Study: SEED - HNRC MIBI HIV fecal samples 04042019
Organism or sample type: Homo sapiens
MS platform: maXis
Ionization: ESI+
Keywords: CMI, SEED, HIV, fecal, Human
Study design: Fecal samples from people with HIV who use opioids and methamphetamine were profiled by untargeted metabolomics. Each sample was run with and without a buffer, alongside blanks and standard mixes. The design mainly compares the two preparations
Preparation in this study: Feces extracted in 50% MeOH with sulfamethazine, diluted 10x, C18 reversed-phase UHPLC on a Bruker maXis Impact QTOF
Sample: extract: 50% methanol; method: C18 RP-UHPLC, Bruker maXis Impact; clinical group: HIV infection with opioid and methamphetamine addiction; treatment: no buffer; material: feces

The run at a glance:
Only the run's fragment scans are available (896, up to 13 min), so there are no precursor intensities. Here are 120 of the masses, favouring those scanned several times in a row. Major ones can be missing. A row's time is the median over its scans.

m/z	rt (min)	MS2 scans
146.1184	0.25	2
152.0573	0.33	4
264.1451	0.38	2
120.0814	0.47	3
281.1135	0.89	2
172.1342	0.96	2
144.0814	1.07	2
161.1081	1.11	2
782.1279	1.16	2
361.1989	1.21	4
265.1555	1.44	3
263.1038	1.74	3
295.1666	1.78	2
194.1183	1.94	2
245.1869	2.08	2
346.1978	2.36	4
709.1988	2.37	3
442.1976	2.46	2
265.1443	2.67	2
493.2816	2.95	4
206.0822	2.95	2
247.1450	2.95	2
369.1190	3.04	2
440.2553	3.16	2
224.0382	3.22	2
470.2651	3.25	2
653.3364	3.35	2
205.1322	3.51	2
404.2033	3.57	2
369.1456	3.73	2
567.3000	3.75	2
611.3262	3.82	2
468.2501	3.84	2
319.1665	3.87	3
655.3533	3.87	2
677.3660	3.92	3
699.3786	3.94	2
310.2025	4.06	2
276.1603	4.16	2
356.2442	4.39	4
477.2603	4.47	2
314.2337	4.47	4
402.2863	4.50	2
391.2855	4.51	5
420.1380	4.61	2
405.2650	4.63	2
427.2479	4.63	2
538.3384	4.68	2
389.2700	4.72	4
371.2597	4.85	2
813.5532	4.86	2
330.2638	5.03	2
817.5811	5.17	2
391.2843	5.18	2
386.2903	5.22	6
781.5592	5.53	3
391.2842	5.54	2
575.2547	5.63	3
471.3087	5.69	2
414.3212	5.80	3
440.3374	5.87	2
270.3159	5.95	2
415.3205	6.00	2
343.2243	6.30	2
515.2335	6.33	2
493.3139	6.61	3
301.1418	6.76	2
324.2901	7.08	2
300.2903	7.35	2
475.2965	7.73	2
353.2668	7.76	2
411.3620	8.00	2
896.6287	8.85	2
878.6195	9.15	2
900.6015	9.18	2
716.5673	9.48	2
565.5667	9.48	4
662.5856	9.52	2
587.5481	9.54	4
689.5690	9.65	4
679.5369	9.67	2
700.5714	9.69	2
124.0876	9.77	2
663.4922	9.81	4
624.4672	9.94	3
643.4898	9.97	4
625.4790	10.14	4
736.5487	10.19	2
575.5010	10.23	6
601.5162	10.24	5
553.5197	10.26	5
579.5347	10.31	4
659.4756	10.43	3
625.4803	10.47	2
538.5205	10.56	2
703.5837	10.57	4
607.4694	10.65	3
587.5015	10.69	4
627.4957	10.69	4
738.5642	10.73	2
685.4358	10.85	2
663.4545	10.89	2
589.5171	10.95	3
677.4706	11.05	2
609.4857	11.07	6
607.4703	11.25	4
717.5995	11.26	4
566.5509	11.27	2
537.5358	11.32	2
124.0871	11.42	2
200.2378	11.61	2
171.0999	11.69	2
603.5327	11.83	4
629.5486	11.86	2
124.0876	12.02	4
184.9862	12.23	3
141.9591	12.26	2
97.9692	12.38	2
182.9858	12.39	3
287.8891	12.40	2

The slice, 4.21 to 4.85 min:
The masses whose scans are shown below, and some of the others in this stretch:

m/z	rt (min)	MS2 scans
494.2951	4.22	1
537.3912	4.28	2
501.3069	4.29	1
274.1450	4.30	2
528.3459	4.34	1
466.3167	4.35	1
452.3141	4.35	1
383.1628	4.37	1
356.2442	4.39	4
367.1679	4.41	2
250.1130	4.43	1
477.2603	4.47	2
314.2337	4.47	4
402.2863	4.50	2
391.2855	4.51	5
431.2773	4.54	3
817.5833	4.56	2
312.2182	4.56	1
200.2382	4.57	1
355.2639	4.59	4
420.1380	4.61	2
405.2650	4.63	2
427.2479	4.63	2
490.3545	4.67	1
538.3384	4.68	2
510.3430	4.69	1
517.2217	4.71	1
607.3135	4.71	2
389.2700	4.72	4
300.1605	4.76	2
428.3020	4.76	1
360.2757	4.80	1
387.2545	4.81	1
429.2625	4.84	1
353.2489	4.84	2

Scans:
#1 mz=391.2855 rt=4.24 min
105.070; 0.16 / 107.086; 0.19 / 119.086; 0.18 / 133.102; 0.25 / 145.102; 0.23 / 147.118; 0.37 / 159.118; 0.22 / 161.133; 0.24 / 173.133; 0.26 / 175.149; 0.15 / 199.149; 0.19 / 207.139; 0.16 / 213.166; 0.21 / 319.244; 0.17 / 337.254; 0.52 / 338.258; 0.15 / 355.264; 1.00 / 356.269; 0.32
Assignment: Level 2: cholic acid | C24H40O5 | [M+H-H2O]+ | C12CC(O)C3(C)C(C(C)CCC(=O)O)CCC3C1C(O)CC1CC(O)CCC12C Could also be 3a,4b,7a-trihydroxy-5b-cholanoic acid (CC(CCC(=O)O)C1CCC2C3C(O)CC4C(O)C(O)CCC4(C)C3CCC12C).
Annotated peaks:
105.070 C8H9+
107.086 C8H11+
119.086 C9H11+
133.102 C10H13+
145.102 C11H13+
147.118 C11H15+
159.118 C12H15+
161.133 C12H17+
173.133 C13H17+
175.149 C13H19+
199.149 C15H19+
207.139 C13H19O2+
213.166 C16H21+
319.244 C24H31+
337.254 C24H33O+
355.264 C24H35O2+

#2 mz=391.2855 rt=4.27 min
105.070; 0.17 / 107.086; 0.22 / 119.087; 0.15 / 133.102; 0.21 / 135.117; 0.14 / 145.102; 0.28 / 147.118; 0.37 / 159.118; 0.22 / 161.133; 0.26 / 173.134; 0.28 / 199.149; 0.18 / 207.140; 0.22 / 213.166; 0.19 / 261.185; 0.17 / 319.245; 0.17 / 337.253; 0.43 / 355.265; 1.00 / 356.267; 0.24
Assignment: C24H40O5, seen as [M+H-H2O]+. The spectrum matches cholic acid, CC(CCC(=O)O)C1CCC2C3C(O)CC4CC(O)CCC4(C)C3CC(O)C12C (MSI level 2). The isomer 3a,4b,7a-trihydroxy-5b-cholanoic acid (CC(CCC(=O)O)C1CCC2C3C(O)CC4C(O)C(O)CCC4(C)C3CCC12C) fits about as well.
Annotated peaks:
105.070 C8H9+
107.086 C8H11+
119.087 C9H11+
133.102 C10H13+
135.117 C10H15+
145.102 C11H13+
147.118 C11H15+
159.118 C12H15+
161.133 C12H17+
173.134 C13H17+
199.149 C15H19+
207.140 C13H19O2+
213.166 C16H21+
261.185 C17H25O2+
319.245 C24H31+
337.253 C24H33O+
355.265 C24H35O2+

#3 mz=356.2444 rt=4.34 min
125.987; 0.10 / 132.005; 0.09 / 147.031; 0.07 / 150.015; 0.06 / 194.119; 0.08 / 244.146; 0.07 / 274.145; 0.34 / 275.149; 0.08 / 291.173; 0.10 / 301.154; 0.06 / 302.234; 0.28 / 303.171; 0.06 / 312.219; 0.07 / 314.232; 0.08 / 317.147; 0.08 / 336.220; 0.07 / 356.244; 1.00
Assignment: Best ion formula, uncertain: C19H34NO5+. This scan alone may not settle the call.

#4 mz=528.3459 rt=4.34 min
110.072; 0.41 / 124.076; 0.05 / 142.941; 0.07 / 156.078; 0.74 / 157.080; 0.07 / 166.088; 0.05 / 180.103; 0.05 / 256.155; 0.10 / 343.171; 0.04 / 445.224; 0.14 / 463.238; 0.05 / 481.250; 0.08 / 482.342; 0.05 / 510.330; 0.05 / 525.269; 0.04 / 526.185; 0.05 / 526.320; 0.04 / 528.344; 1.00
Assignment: Best ion formula, uncertain: C30H46N3O5+.
Annotated peaks:
110.072 C5H8N3+
124.076 C7H10NO+
156.078 C6H10N3O2+
166.088 C9H12NO2+
180.103 C10H14NO2+
256.155 C13H22NO4+
482.342 C29H44N3O3+
510.330 C30H44N3O4+
528.344 precursor

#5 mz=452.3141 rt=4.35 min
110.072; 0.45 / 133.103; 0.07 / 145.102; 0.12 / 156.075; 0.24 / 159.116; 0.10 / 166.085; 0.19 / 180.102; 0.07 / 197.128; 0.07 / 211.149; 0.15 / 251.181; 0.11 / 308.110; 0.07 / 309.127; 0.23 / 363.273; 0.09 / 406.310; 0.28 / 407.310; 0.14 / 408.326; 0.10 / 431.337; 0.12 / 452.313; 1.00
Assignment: Ion C24H42N3O5+, likely [M+H]+ of C24H41N3O5; structure open. Class: Carboxylic acids and derivatives. This scan alone may not settle the call.
Chance of each structure for C24H41N3O5 [M+H]+:
O=C(O)CCCCCCCCCCCCCCCCC(=O)NC(Cc1cnc[nH]1)C(=O)O (in silico): 11%
O=C(CCCCCCCC1OC1CCCCCCCCO)NC(Cc1cnc[nH]1)C(=O)O (in silico): 4%
not listed: 85%
Annotated peaks:
110.072 C5H8N3+
133.103 C10H13+
145.102 C11H13+
159.116 C12H15+
166.085 C9H12NO2+
180.102 C10H14NO2+
197.128 C10H17N2O2+
211.149 C16H19+
406.310 C23H40N3O3+
408.326 C23H42N3O3+
452.313 precursor

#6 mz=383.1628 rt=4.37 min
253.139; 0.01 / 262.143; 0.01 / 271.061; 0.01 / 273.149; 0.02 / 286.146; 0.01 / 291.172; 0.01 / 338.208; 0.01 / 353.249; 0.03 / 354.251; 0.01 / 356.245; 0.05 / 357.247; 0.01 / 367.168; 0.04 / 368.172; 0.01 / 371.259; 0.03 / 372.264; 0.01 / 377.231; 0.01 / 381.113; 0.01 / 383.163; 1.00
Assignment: Composition C22H19N6O+; not identified further. This scan alone may not settle the call.

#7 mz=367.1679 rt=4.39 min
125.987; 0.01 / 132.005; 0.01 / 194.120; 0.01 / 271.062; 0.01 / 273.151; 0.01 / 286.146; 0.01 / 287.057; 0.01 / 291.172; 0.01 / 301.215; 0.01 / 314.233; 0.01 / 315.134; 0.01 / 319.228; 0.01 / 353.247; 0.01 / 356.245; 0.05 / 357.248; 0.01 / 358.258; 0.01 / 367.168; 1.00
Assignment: Composition C22H19N6+; not identified further. This scan alone may not settle the call.

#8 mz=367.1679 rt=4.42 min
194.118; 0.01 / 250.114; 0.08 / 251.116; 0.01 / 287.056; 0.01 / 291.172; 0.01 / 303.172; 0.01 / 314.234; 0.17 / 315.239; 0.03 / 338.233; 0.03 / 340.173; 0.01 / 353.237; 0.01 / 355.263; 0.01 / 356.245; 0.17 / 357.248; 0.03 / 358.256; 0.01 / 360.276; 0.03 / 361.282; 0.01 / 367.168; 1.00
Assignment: Composition C22H19N6+; not identified further. This scan alone may not settle the call.

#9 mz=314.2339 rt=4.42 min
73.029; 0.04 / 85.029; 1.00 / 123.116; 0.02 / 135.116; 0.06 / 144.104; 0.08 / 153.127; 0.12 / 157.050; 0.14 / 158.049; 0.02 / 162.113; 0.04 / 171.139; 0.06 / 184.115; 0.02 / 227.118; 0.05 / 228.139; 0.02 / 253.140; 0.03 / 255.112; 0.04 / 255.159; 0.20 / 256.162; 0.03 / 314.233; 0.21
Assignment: Level 3: CAR 10:1 | C17H31NO4 | [M+H]+. Double-bond position and branching are not determined.
Annotated peaks:
85.029 C4H5O2+
135.116 C10H15+
144.104 C7H14NO2+
153.127 C10H17O+
157.050 C7H9O4+
162.113 C7H16NO3+
171.139 C10H19O2+
255.159 C14H23O4+
314.233 precursor

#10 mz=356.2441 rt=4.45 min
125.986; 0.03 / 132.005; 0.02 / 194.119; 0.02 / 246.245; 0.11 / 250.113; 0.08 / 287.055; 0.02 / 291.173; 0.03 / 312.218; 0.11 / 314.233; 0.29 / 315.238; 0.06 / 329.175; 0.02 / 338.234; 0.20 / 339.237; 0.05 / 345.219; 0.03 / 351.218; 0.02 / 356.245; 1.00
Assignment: Ion C19H34NO5+, likely [M+H]+ of C19H33NO5; structure open. This scan alone may not settle the call.
Annotated peaks:
194.119 C11H16NO2+
312.218 C17H30NO4+
314.233 C17H32NO4+
338.234 C19H32NO4+
356.245 precursor

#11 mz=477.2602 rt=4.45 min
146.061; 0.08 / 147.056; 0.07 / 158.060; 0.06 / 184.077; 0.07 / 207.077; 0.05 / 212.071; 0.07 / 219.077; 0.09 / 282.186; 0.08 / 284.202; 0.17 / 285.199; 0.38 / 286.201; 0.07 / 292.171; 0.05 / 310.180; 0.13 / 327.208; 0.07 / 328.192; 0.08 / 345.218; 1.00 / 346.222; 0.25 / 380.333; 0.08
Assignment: Ion C25H37N2O7+, likely [M+H]+ of C25H36N2O7; structure open.
Annotated peaks:
146.061 C9H8NO+
147.056 C8H7N2O+
158.060 C10H8NO+
184.077 C12H10NO+
207.077 C10H11N2O3+
212.071 C13H10NO2+
219.077 C11H11N2O3+
282.186 C19H24NO+
284.202 C19H26NO+
285.199 C18H25N2O+
310.180 C20H24NO2+
327.208 C20H27N2O2+
328.192 C20H26NO3+
345.218 C20H29N2O3+

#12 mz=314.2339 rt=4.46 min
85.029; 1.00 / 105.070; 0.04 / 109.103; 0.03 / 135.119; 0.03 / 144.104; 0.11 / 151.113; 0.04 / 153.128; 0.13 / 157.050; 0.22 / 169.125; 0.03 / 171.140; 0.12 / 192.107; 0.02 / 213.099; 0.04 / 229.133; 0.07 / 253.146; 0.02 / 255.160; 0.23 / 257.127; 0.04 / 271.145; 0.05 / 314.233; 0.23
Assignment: Fragments are those of a acylcarnitine. Mass fits CAR 10:1, C17H31NO4, as [M+H]+. Double-bond position and branching are not determined.
Annotated peaks:
85.029 C4H5O2+
144.104 C7H14NO2+
151.113 C10H15O+
153.128 C10H17O+
157.050 C7H9O4+
171.140 C10H19O2+
255.160 C14H23O4+
314.233 precursor

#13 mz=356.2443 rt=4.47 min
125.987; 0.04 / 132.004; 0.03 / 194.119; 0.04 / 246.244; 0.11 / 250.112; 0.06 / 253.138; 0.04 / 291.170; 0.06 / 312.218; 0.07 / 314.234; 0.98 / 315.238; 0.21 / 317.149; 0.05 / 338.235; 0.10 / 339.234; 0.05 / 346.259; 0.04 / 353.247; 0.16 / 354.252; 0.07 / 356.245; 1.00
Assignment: Ion C19H34NO5+, likely [M+H]+ of C19H33NO5; structure open. This scan alone may not settle the call.
Annotated peaks:
312.218 C17H30NO4+
314.234 C17H32NO4+
338.235 C19H32NO4+
356.245 precursor

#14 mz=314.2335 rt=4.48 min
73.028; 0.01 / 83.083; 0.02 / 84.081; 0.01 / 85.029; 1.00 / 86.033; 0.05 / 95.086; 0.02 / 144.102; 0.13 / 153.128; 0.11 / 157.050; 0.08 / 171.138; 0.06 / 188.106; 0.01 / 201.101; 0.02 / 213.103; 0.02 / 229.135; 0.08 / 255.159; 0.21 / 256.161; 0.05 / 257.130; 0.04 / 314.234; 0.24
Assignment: acylcarnitine; CAR 10:1; C17H31NO4; [M+H]+.
Annotated peaks:
85.029 C4H5O2+
144.102 C7H14NO2+
153.128 C10H17O+
157.050 C7H9O4+
171.138 C10H19O2+
255.159 C14H23O4+
314.234 precursor

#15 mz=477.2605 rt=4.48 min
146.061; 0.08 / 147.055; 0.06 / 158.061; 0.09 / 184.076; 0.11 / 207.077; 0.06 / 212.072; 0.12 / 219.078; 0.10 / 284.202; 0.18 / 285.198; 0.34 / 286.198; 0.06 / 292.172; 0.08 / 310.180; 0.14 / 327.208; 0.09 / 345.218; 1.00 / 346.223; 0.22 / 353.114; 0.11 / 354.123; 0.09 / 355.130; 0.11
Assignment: Ion C25H37N2O7+, likely [M+H]+ of C25H36N2O7; structure open.
Annotated peaks:
146.061 C9H8NO+
147.055 C8H7N2O+
158.061 C10H8NO+
184.076 C12H10NO+
207.077 C10H11N2O3+
212.072 C13H10NO2+
219.078 C11H11N2O3+
284.202 C19H26NO+
285.198 C18H25N2O+
310.180 C20H24NO2+
327.208 C20H27N2O2+
345.218 C20H29N2O3+

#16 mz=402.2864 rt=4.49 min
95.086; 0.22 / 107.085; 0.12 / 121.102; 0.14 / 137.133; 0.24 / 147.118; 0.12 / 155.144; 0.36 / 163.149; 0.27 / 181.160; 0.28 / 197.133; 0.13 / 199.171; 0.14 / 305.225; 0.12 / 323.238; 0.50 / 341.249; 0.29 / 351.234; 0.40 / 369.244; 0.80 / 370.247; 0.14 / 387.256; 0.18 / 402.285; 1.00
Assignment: Ion C21H40NO6+, likely [M+H]+ of C21H39NO6; structure open.

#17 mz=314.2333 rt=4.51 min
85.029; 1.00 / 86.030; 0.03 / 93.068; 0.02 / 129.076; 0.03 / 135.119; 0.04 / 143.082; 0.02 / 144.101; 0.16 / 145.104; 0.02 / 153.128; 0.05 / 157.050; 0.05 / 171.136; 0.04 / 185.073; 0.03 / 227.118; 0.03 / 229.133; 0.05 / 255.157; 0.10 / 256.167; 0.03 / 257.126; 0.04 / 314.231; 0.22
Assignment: CAR 10:1, C17H31NO4, [M+H]+; acylcarnitine by its class-specific fragments.
Annotated peaks:
85.029 C4H5O2+
135.119 C10H15+
144.101 C7H14NO2+
153.128 C10H17O+
157.050 C7H9O4+
314.231 precursor

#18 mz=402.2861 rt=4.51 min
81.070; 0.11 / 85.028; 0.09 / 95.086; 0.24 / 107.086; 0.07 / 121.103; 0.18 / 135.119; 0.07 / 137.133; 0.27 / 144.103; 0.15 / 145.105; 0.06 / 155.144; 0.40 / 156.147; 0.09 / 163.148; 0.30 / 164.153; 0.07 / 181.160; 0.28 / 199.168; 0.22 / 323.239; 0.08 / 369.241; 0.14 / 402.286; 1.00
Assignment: Ion C21H40NO6+, likely [M+H]+ of C21H39NO6; structure open.
Annotated peaks:
81.070 C6H9+
85.028 C4H5O2+
95.086 C7H11+
107.086 C8H11+
121.103 C9H13+
135.119 C10H15+
137.133 C10H17+
144.103 C7H14NO2+
155.144 C10H19O+
163.148 C12H19+
181.160 C12H21O+
199.168 C12H23O2+
402.286 precursor

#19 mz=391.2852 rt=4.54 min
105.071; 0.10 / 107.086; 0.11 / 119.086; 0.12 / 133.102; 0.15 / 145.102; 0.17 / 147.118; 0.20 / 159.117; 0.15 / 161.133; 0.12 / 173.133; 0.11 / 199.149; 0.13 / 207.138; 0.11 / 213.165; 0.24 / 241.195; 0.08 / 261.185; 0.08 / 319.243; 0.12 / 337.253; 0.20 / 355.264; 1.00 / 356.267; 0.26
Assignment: [M+H-H2O]+ of cholic acid (C24H40O5); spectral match. CC(CCC(=O)O)C1CCC2C3C(O)CC4CC(O)CCC4(C)C3CC(O)C12C.
Annotated peaks:
105.071 C8H9+
107.086 C8H11+
119.086 C9H11+
133.102 C10H13+
145.102 C11H13+
147.118 C11H15+
159.117 C12H15+
161.133 C12H17+
173.133 C13H17+
199.149 C15H19+
207.138 C13H19O2+
213.165 C16H21+
241.195 C18H25+
261.185 C17H25O2+
319.243 C24H31+
337.253 C24H33O+
355.264 C24H35O2+

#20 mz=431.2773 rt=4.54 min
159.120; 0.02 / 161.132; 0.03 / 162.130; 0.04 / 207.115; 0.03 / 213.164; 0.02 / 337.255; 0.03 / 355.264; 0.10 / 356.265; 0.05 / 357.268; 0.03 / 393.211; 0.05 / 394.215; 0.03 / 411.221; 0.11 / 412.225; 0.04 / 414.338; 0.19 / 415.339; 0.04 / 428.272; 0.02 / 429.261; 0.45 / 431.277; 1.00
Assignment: This mass peaks at the same time as that of scan 1, and together they fit one molecule, C24H40O5, as [M+H-H2O]+ there and [M+Na]+ here. The ion is then C24H40NaO5+.

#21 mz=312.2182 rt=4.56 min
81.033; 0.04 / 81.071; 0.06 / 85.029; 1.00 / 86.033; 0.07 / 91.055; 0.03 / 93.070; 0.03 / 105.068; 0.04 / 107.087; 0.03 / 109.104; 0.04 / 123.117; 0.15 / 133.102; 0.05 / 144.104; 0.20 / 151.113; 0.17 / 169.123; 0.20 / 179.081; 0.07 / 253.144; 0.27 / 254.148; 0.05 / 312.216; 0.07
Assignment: Level 3: CAR 10:2 | C17H29NO4 | [M+H]+.
Annotated peaks:
81.033 C5H5O+
81.071 C6H9+
85.029 C4H5O2+
123.117 C9H15+
133.102 C10H13+
144.104 C7H14NO2+
151.113 C10H15O+
169.123 C10H17O2+
253.144 C14H21O4+
312.216 precursor

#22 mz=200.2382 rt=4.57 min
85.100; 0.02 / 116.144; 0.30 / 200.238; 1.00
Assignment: Composition C13H30N+; not identified further. Class: Organonitrogen compounds.
Annotated peaks:
116.144 C7H18N+
200.238 precursor

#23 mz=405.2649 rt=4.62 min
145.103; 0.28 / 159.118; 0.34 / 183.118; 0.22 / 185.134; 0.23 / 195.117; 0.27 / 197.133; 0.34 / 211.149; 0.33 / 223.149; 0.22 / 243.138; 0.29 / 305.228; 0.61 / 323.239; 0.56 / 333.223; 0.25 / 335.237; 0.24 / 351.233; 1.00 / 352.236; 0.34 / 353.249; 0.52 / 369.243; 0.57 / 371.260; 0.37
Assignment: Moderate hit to 3a-7,12-diketo-cholanic-acid, CC(CCC(=O)O)C1CCC2C3C(=O)CC4CC(O)CCC4(C)C3CC(=O)C12C; C24H36O5 as [M+H]+. The formula is firmer than the structure. Class: Lipids and lipid-like molecules / Steroids and steroid derivatives.
Annotated peaks:
145.103 C11H13+
159.118 C12H15+
183.118 C14H15+
185.134 C14H17+
195.117 C15H15+
197.133 C15H17+
211.149 C16H19+
243.138 C16H19O2+
305.228 C23H29+
323.239 C23H31O+
333.223 C24H29O+
351.233 C24H31O2+
369.243 C24H33O3+

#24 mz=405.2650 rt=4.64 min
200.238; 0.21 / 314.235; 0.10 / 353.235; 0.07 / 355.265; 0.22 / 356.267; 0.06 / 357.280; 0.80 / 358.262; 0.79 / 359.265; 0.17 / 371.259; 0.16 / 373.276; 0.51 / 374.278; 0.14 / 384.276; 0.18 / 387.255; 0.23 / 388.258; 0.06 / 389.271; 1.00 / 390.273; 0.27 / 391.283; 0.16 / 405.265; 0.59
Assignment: Composition C24H37O5+; not identified further. This scan alone may not settle the call.

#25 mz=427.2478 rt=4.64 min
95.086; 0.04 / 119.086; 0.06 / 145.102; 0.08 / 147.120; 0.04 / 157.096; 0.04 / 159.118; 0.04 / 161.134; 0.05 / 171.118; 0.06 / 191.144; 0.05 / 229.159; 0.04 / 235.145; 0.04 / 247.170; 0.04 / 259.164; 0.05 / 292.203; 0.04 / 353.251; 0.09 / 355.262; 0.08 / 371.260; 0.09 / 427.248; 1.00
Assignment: Appears at about the same time as scan 23, and together they fit one molecule, C24H36O5, as [M+H]+ there and [M+Na]+ here. [M+Na]+ of C24H36O5; probably 3a-7,12-diketo-cholanic-acid, CC(CCC(=O)O)C1CCC2C3C(=O)CC4CC(O)CCC4(C)C3CC(=O)C12C or a near isomer. Class: Steroids and steroid derivatives. Another ion of the same compound would help confirm this.
Annotated peaks:
95.086 C7H11+
119.086 C9H11+
145.102 C11H13+
159.118 C12H15+
161.134 C12H17+
171.118 C13H15+
191.144 C13H19O+
353.251 C24H33O2+
427.248 precursor

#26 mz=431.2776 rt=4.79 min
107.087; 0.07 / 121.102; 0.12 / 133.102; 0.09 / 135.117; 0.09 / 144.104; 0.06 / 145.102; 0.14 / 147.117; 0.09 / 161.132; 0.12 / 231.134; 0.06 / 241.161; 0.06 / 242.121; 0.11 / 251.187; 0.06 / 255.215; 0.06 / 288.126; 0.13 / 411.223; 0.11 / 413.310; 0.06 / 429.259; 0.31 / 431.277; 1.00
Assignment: This mass peaks at the same time as that of scan 1, and together they fit one molecule, C24H40O5, as [M+H-H2O]+ there and [M+Na]+ here. So this ion is probably C24H40NaO5+.
Annotated peaks:
107.087 C8H11+
121.102 C9H13+
133.102 C10H13+
135.117 C10H15+
145.102 C11H13+
251.187 C12H27O5+
431.277 precursor

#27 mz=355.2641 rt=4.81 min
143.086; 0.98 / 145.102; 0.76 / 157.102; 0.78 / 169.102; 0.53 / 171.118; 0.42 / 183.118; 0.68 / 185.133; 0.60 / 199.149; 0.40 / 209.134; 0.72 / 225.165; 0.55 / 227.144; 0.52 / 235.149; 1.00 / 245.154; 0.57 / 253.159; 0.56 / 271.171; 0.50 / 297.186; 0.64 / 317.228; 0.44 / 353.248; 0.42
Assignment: Composition C24H35O2+; not identified further. May be an in-source fragment.
Annotated peaks:
143.086 C11H11+
145.102 C11H13+
157.102 C12H13+
169.102 C13H13+
171.118 C13H15+
183.118 C14H15+
185.133 C14H17+
199.149 C15H19+
209.134 C16H17+
225.165 C17H21+
227.144 C16H19O+
245.154 C16H21O2+
253.159 C18H21O+
271.171 C18H23O2+
297.186 C20H25O2+

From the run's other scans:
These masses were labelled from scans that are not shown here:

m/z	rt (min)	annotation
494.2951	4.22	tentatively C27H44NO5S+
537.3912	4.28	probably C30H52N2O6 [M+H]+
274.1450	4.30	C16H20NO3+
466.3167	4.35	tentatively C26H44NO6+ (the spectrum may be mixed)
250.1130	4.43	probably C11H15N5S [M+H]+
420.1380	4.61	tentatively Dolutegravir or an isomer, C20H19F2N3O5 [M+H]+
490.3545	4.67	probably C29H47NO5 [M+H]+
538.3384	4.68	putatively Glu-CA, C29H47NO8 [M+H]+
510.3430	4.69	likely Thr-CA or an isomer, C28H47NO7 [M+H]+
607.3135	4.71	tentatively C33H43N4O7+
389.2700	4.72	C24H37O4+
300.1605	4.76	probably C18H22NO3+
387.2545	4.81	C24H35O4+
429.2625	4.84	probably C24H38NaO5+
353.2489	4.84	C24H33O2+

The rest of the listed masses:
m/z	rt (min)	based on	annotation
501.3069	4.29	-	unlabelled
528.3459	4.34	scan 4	tentatively C30H46N3O5+
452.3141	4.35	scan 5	probably C24H41N3O5 [M+H]+
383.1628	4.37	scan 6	probably C22H19N6O+
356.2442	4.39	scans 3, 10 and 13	probably C19H33NO5 [M+H]+
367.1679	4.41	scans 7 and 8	probably C22H19N6+
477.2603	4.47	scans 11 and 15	probably C25H36N2O7 [M+H]+
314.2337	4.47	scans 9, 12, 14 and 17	CAR 10:1, C17H31NO4 [M+H]+
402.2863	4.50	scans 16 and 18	probably C21H39NO6 [M+H]+
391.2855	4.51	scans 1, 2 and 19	putatively cholic acid or an isomer, C24H40O5 [M+H-H2O]+
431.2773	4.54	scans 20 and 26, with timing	probably [M+Na]+ of the molecule that gives 391.2855 (putatively cholic acid or an isomer)
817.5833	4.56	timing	probably [2M+H]+ of the molecule that gives 391.2855 (putatively cholic acid or an isomer)
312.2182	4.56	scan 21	CAR 10:2, C17H29NO4 [M+H]+
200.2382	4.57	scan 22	C13H30N+
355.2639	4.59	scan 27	C24H35O2+
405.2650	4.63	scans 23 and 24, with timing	probably [M+H]+ of the molecule that gives 427.2479 (likely 3a-7,12-diketo-cholanic-acid or an isomer)
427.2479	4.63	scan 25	likely 3a-7,12-diketo-cholanic-acid or an isomer, C24H36O5 [M+Na]+
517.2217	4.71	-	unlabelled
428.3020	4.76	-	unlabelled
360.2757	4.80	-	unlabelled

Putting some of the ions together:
- At 4.51 min, 3 masses probably come from one molecule, putatively cholic acid or an isomer (C24H40O5): 391.2855 [M+H-H2O]+, 431.2773 [M+Na]+ and 817.5833 [2M+H]+.
- At 4.63 min, 2 masses probably come from one molecule, likely 3a-7,12-diketo-cholanic-acid or an isomer (C24H36O5): 427.2479 [M+Na]+ and 405.2650 [M+H]+.